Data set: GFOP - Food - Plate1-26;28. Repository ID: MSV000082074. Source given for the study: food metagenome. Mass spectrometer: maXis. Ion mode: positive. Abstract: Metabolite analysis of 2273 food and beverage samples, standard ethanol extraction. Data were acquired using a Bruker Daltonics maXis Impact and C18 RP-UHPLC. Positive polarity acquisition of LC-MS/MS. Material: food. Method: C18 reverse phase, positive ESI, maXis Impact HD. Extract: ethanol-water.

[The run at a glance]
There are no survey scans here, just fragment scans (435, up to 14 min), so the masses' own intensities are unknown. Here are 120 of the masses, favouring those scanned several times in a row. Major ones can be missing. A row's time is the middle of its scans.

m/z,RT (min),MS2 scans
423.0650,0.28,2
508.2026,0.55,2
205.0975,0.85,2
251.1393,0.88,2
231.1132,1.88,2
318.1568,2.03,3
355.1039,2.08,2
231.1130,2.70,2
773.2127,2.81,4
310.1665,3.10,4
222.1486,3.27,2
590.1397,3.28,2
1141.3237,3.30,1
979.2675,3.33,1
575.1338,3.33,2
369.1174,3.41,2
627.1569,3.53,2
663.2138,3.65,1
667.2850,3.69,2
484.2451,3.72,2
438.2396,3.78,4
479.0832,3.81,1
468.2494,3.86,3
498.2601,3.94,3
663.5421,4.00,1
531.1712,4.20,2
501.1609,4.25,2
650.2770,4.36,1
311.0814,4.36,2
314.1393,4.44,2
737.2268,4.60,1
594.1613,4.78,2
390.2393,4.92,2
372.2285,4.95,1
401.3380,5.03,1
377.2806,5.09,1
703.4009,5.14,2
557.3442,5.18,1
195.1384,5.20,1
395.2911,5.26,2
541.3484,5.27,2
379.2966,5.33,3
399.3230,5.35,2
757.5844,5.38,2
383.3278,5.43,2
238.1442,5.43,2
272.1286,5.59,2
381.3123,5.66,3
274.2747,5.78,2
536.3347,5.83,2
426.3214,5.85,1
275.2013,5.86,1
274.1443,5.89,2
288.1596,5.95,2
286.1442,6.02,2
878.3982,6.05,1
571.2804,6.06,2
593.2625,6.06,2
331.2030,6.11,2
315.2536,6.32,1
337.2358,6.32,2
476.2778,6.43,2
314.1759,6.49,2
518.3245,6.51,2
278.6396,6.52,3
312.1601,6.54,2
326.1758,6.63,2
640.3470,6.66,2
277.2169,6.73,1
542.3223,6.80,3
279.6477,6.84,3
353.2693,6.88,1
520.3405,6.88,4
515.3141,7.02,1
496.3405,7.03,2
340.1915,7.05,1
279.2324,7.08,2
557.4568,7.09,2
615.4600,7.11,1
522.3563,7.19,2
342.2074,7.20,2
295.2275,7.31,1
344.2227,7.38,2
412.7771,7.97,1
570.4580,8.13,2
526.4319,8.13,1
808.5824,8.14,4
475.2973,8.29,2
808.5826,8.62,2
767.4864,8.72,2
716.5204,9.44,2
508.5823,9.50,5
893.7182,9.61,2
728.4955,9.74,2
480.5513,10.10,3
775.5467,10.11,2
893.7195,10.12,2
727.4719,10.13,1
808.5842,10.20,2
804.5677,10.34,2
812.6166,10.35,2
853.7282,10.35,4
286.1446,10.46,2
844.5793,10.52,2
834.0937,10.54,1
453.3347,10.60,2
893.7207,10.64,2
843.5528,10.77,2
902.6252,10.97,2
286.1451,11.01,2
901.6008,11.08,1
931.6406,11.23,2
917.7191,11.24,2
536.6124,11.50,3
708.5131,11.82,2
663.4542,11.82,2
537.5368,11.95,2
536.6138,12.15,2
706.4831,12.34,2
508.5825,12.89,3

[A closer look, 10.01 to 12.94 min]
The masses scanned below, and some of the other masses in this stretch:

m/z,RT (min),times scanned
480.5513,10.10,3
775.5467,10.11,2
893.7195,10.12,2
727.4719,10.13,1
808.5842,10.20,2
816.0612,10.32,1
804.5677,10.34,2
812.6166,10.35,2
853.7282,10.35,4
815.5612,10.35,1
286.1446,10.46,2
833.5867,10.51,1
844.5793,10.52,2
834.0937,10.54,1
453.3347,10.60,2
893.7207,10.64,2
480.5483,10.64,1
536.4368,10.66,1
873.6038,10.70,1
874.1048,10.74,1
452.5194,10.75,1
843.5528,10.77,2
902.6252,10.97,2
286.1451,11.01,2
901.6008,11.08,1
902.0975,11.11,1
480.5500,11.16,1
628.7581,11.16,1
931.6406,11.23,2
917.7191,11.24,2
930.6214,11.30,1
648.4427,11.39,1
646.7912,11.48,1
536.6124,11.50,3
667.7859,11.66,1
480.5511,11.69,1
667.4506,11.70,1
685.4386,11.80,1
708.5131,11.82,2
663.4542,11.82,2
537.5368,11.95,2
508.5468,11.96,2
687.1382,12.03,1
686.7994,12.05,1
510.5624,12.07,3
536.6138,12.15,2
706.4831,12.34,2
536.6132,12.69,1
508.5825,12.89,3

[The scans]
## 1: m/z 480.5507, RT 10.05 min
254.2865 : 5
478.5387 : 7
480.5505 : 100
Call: Best ion formula, uncertain: C33H70N+. This scan alone may not settle the call.

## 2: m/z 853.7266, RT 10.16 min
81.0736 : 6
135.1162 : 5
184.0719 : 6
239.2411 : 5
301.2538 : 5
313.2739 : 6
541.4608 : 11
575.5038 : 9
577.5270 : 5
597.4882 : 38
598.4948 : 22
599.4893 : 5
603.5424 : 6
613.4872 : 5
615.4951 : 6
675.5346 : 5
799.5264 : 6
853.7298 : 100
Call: Ion C53H98NaO6+, likely [M+Na]+ of C53H98O6; structure open.
Peak formulas, by exact mass: 135.1162 = C10H15+; 301.2538 = C21H33O+; 313.2739 = C19H37O3+; 597.4882 = C37H66NaO4+; 598.4948 = C37H67NaO4+•; 615.4951 = C37H68NaO5+; 853.7298 = C53H98NaO6+ precursor

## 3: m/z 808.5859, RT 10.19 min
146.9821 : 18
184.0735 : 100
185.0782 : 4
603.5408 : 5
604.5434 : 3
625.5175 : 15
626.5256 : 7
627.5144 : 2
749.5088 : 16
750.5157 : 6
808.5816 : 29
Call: Best ion formula, uncertain: C44H84NNaO8P+. This ion alone may not settle the call.
Peak formulas, by exact mass: 146.9821 = C2H5NaO4P+; 626.5256 = C35H74NNaO4P+; 749.5088 = C41H75NaO8P+ (loss of C3H9N); 808.5816 = C44H84NNaO8P+ precursor

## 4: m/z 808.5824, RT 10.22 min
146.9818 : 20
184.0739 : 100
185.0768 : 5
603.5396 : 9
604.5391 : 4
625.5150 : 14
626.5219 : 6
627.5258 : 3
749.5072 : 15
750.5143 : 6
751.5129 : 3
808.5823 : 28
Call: Best ion formula, uncertain: C44H84NNaO8P+. Class: Glycerophospholipids. This ion alone may not settle the call.
Peak formulas, by exact mass: 146.9818 = C2H5NaO4P+; 808.5823 = C44H84NNaO8P+ precursor

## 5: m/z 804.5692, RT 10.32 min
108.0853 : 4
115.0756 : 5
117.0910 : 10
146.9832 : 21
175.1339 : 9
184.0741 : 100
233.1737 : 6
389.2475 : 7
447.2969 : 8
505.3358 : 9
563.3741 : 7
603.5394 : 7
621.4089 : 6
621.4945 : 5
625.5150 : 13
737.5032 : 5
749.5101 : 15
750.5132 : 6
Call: Fragments with one fitting formula: 117.0910 C6H13O2+, 115.0756 C6H11O2+. No confident formula. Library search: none.

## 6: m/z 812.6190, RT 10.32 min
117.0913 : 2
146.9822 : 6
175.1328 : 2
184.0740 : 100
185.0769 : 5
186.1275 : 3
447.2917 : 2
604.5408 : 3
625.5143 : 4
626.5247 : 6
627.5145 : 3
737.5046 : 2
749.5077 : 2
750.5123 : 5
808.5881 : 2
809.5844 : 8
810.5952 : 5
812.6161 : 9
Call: Best ion formula, uncertain: C46H87NO8P+. Class: Glycerophospholipids. This scan alone may not settle the call.
Peak formulas, by exact mass: 184.0740 = C5H15NO4P+; 812.6161 = C46H87NO8P+ precursor

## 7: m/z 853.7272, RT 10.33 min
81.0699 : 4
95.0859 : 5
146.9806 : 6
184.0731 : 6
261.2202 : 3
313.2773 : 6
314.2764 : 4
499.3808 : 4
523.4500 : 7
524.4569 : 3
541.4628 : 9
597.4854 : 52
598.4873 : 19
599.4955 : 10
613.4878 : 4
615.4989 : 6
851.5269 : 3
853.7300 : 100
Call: Best ion formula, uncertain: C53H98NaO6+.
Peak formulas, by exact mass: 81.0699 = C6H9+; 95.0859 = C7H11+; 261.2202 = C16H30NaO+; 523.4500 = C34H60NaO2+; 541.4628 = C36H61O3+; 597.4854 = C37H66NaO4+; 853.7300 = C53H98NaO6+ precursor

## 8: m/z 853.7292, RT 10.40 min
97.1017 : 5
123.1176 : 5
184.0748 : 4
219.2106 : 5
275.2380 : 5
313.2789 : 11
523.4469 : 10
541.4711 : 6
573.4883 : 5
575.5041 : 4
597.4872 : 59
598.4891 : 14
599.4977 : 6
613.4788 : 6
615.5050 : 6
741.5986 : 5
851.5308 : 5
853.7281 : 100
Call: Fragments with one fitting formula: 123.1176 C9H15+, 97.1017 C7H13+. No confident formula. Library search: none.

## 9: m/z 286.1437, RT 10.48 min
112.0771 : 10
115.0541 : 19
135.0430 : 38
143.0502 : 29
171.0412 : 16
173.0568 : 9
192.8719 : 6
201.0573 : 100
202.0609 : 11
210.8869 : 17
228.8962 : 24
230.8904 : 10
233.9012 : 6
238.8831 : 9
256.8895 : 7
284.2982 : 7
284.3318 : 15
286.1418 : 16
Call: Composition C17H20NO3+; not identified further.

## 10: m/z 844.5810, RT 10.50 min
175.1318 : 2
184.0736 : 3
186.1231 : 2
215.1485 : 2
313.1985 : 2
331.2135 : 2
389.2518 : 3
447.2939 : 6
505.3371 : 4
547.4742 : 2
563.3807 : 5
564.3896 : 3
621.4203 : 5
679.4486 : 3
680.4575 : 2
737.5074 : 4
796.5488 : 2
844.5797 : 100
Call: Best ion formula, uncertain: C47H84NNaO8P+. This ion alone may not settle the call.

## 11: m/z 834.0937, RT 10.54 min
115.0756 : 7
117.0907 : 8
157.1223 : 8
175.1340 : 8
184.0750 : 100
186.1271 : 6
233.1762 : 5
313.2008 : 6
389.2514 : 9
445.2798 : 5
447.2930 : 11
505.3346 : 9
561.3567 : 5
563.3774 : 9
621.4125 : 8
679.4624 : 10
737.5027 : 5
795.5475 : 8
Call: Fragments with one fitting formula: 157.1223 C9H17O2+, 115.0756 C6H11O2+. No confident formula. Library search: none.

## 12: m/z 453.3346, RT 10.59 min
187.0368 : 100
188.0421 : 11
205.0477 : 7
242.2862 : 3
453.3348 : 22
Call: Best ion formula, uncertain: C28H46NaO3+.
Peak formulas, by exact mass: 187.0368 = C9H8NaO3+; 453.3348 = C28H46NaO3+ precursor
Structure candidates for C28H46O3 [M+Na]+, most likely first: Cc1c(O)cc2c(c1C=O)OC(C)(CCCC(C)CCCC(C)CCCC(C)C)CC2 0.11; Cc1cc(O)c(C=O)c2c1OC(C)(CCCC(C)CCCC(C)CCCC(C)C)CC2 0.10; CC(=O)c1c(O)ccc2c1OC(C)(CCCC(C)CCCC(C)CCCC(C)C)CC2 0.06; CC(=O)c1cc2c(cc1O)OC(C)(CCCC(C)CCCC(C)CCCC(C)C)CC2 0.04; not listed 0.69

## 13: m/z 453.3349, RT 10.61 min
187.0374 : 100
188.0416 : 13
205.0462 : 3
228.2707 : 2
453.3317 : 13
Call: Best ion formula, uncertain: C28H46NaO3+.
Peak formulas, by exact mass: 187.0374 = C9H8NaO3+; 453.3317 = C28H46NaO3+ precursor
Structure candidates for C28H46O3 [M+Na]+, most likely first: Cc1c(O)cc2c(c1C=O)OC(C)(CCCC(C)CCCC(C)CCCC(C)C)CC2 0.11; Cc1cc(O)c(C=O)c2c1OC(C)(CCCC(C)CCCC(C)CCCC(C)C)CC2 0.10; CC(=O)c1c(O)ccc2c1OC(C)(CCCC(C)CCCC(C)CCCC(C)C)CC2 0.06; CC(=O)c1cc2c(cc1O)OC(C)(CCCC(C)CCCC(C)CCCC(C)C)CC2 0.04; not listed 0.69

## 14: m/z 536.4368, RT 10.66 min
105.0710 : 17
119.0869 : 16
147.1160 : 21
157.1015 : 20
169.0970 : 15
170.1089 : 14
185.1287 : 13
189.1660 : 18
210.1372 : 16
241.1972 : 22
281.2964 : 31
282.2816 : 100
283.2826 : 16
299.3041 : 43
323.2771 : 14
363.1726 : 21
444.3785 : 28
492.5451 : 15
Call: Fragments with one fitting formula: 157.1015 C12H13+. No confident formula. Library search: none.

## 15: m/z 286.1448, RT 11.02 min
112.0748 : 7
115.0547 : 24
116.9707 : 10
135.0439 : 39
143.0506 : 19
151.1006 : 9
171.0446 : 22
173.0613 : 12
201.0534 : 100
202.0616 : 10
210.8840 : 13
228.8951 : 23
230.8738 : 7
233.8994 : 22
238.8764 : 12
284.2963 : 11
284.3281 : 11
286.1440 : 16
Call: Composition C17H20NO3+; not identified further. This scan alone may not settle the call.

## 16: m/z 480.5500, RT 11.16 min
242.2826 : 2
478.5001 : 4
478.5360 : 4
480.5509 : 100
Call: Likely inorganic or metal-containing ion.

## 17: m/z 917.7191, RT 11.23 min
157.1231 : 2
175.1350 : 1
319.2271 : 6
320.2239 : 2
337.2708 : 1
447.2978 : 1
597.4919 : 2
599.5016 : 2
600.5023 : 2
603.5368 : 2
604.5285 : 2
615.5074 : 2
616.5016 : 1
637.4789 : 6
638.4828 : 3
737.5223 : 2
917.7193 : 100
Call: Best ion formula, uncertain: C57H98NaO7+.
Peak formulas, by exact mass: 157.1231 = C9H17O2+; 319.2271 = C20H31O3+; 337.2708 = C19H38NaO3+; 599.5016 = C37H68NaO4+; 603.5368 = C39H71O4+; 637.4789 = C39H66NaO5+; 917.7193 = C57H98NaO7+ precursor

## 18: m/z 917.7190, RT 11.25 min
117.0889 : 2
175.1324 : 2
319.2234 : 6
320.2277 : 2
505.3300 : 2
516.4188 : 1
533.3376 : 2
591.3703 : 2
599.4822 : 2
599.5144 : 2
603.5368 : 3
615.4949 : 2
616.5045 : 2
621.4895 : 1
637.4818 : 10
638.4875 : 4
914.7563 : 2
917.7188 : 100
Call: Best ion formula, uncertain: C57H98NaO7+.
Peak formulas, by exact mass: 175.1324 = C9H19O3+; 505.3300 = C31H46NaO4+; 516.4188 = C33H56O4+•; 599.4822 = C40H64NaO2+; 603.5368 = C39H71O4+; 615.4949 = C37H68NaO5+; 621.4895 = C41H65O4+; 917.7188 = C57H98NaO7+ precursor

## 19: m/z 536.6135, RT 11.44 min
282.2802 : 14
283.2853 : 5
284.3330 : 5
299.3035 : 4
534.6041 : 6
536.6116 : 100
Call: Composition C37H78N+; not identified further. This scan alone may not settle the call.

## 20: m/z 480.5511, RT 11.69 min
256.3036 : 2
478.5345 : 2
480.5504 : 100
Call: Best ion formula, uncertain: C33H70N+. This scan alone may not settle the call.

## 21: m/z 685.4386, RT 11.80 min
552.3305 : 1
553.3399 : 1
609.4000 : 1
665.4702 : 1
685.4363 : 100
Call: Best ion formula, uncertain: C42H63NaO4P+. This ion alone may not settle the call.

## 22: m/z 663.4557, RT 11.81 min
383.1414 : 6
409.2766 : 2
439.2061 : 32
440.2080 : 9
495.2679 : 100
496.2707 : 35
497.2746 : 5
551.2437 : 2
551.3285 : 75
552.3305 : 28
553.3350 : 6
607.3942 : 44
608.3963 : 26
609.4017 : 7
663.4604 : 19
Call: C42H63O4P, seen as [M+H]+. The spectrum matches Tris(2,4-di-tert-butylphenyl)phosphate, CC(C)(C)c1ccc(OP(=O)(Oc2ccc(C(C)(C)C)cc2C(C)(C)C)Oc2ccc(C(C)(C)C)cc2C(C)(C)C)c(C(C)(C)C)c1 (MSI level 2).
Peak formulas, by exact mass: 383.1414 = C22H24O4P+; 495.2679 = C30H40O4P+; 551.3285 = C34H48O4P+; 607.3942 = C38H56O4P+ (loss of C4H8); 663.4604 = C42H64O4P+ precursor

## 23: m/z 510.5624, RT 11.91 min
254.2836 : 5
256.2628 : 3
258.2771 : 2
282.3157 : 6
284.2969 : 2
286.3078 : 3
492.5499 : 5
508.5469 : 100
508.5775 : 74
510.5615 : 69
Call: Best ion formula, uncertain: C34H72NO+.

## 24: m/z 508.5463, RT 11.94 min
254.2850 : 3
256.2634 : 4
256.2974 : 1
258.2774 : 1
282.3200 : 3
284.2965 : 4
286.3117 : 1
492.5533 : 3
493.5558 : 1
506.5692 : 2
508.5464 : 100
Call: Best ion formula, uncertain: C34H70NO+.

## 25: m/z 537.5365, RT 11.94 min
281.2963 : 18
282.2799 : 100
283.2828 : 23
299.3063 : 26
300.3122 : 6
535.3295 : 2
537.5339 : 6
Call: Tentatively N-[2-(hexadecanoylamino)ethyl]hexadecanamide, CCCCCCCCCCCCCCCC(=O)NCCNC(=O)CCCCCCCCCCCCCCC or a related isomer (C34H68N2O2, [M+H]+). Class: Fatty Acyls.
Peak formulas, by exact mass: 281.2963 = C18H37N2+; 282.2799 = C18H36NO+; 299.3063 = C18H39N2O+; 537.5339 = C34H69N2O2+ precursor

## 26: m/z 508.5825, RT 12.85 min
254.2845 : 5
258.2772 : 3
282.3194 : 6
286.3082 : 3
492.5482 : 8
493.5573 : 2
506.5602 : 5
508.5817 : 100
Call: Best ion formula, uncertain: C35H74N+. This scan alone may not settle the call.

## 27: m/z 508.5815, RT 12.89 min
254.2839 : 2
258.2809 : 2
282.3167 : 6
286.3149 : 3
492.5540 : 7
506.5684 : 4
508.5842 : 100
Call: Ion C35H74N+, likely [M]+ of C35H74N; structure open.

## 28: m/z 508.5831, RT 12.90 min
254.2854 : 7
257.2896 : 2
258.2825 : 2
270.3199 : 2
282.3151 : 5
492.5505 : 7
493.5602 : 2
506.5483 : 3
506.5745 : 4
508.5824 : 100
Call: Composition C35H74N+; not identified further. Class: Organonitrogen compounds.
Peak formulas, by exact mass: 254.2854 = C17H36N+; 282.3151 = C19H40N+; 492.5505 = C34H70N+ (loss of CH4); 508.5824 = C35H74N+ precursor
Structure candidates for C35H74N [M]+, most likely first: dimethyl-octadecyl-pentadecylazanium, CCCCCCCCCCCCCCCCCC[N+](C)(C)CCCCCCCCCCCCCCC 0.09; heptadecyl-hexadecyl-dimethylazanium, CCCCCCCCCCCCCCCCC[N+](C)(C)CCCCCCCCCCCCCCCC 0.04; not listed 0.87

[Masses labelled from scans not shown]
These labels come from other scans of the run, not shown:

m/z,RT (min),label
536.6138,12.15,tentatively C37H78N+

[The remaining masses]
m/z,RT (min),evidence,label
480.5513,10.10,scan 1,tentatively C33H70N+
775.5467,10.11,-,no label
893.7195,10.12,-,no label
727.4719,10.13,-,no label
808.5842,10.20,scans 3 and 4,tentatively C44H84NNaO8P+
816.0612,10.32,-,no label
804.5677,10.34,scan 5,no label
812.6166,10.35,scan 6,tentatively C46H87NO8P+
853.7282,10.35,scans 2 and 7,probably C53H98O6 [M+Na]+
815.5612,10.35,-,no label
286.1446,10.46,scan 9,probably C17H20NO3+
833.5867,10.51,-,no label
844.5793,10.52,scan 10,tentatively C47H84NNaO8P+
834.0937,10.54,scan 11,no label
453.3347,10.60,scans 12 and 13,tentatively C28H46NaO3+
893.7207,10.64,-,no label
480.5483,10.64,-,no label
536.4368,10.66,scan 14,no label
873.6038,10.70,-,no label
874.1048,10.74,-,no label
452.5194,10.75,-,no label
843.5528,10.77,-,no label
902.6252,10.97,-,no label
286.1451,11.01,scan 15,probably C17H20NO3+
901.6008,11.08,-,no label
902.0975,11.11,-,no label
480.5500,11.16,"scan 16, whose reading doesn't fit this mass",no label
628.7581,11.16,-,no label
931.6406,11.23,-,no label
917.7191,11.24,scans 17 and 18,tentatively C57H98NaO7+
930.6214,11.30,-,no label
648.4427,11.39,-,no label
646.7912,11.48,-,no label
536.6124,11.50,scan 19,probably C37H78N+
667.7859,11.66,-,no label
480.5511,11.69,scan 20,tentatively C33H70N+
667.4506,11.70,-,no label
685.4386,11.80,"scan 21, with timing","probably [M+Na]+ of the molecule that gives 663.4542 (putatively Tris(2,4-di-tert-butylphenyl)phosphate), usually a lab contaminant"
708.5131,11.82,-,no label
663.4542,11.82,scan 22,"putatively Tris(2,4-di-tert-butylphenyl)phosphate, C42H63O4P [M+H]+, usually a lab contaminant"
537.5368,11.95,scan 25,"tentatively N-[2-(hexadecanoylamino)ethyl]hexadecanamide or an isomer, C34H68N2O2 [M+H]+, usually a lab contaminant"
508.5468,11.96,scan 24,tentatively C34H70NO+
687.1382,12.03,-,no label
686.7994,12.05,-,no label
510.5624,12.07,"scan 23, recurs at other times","tentatively C34H72NO+ (perhaps background, or a peak's tail)"
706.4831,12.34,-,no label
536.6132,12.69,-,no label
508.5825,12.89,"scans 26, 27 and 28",probably C35H74N [M]+

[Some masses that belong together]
- At 11.82 min, 2 masses probably come from one molecule, putatively Tris(2,4-di-tert-butylphenyl)phosphate (C42H63O4P), usually a lab contaminant: 663.4542 [M+H]+ and 685.4386 [M+Na]+.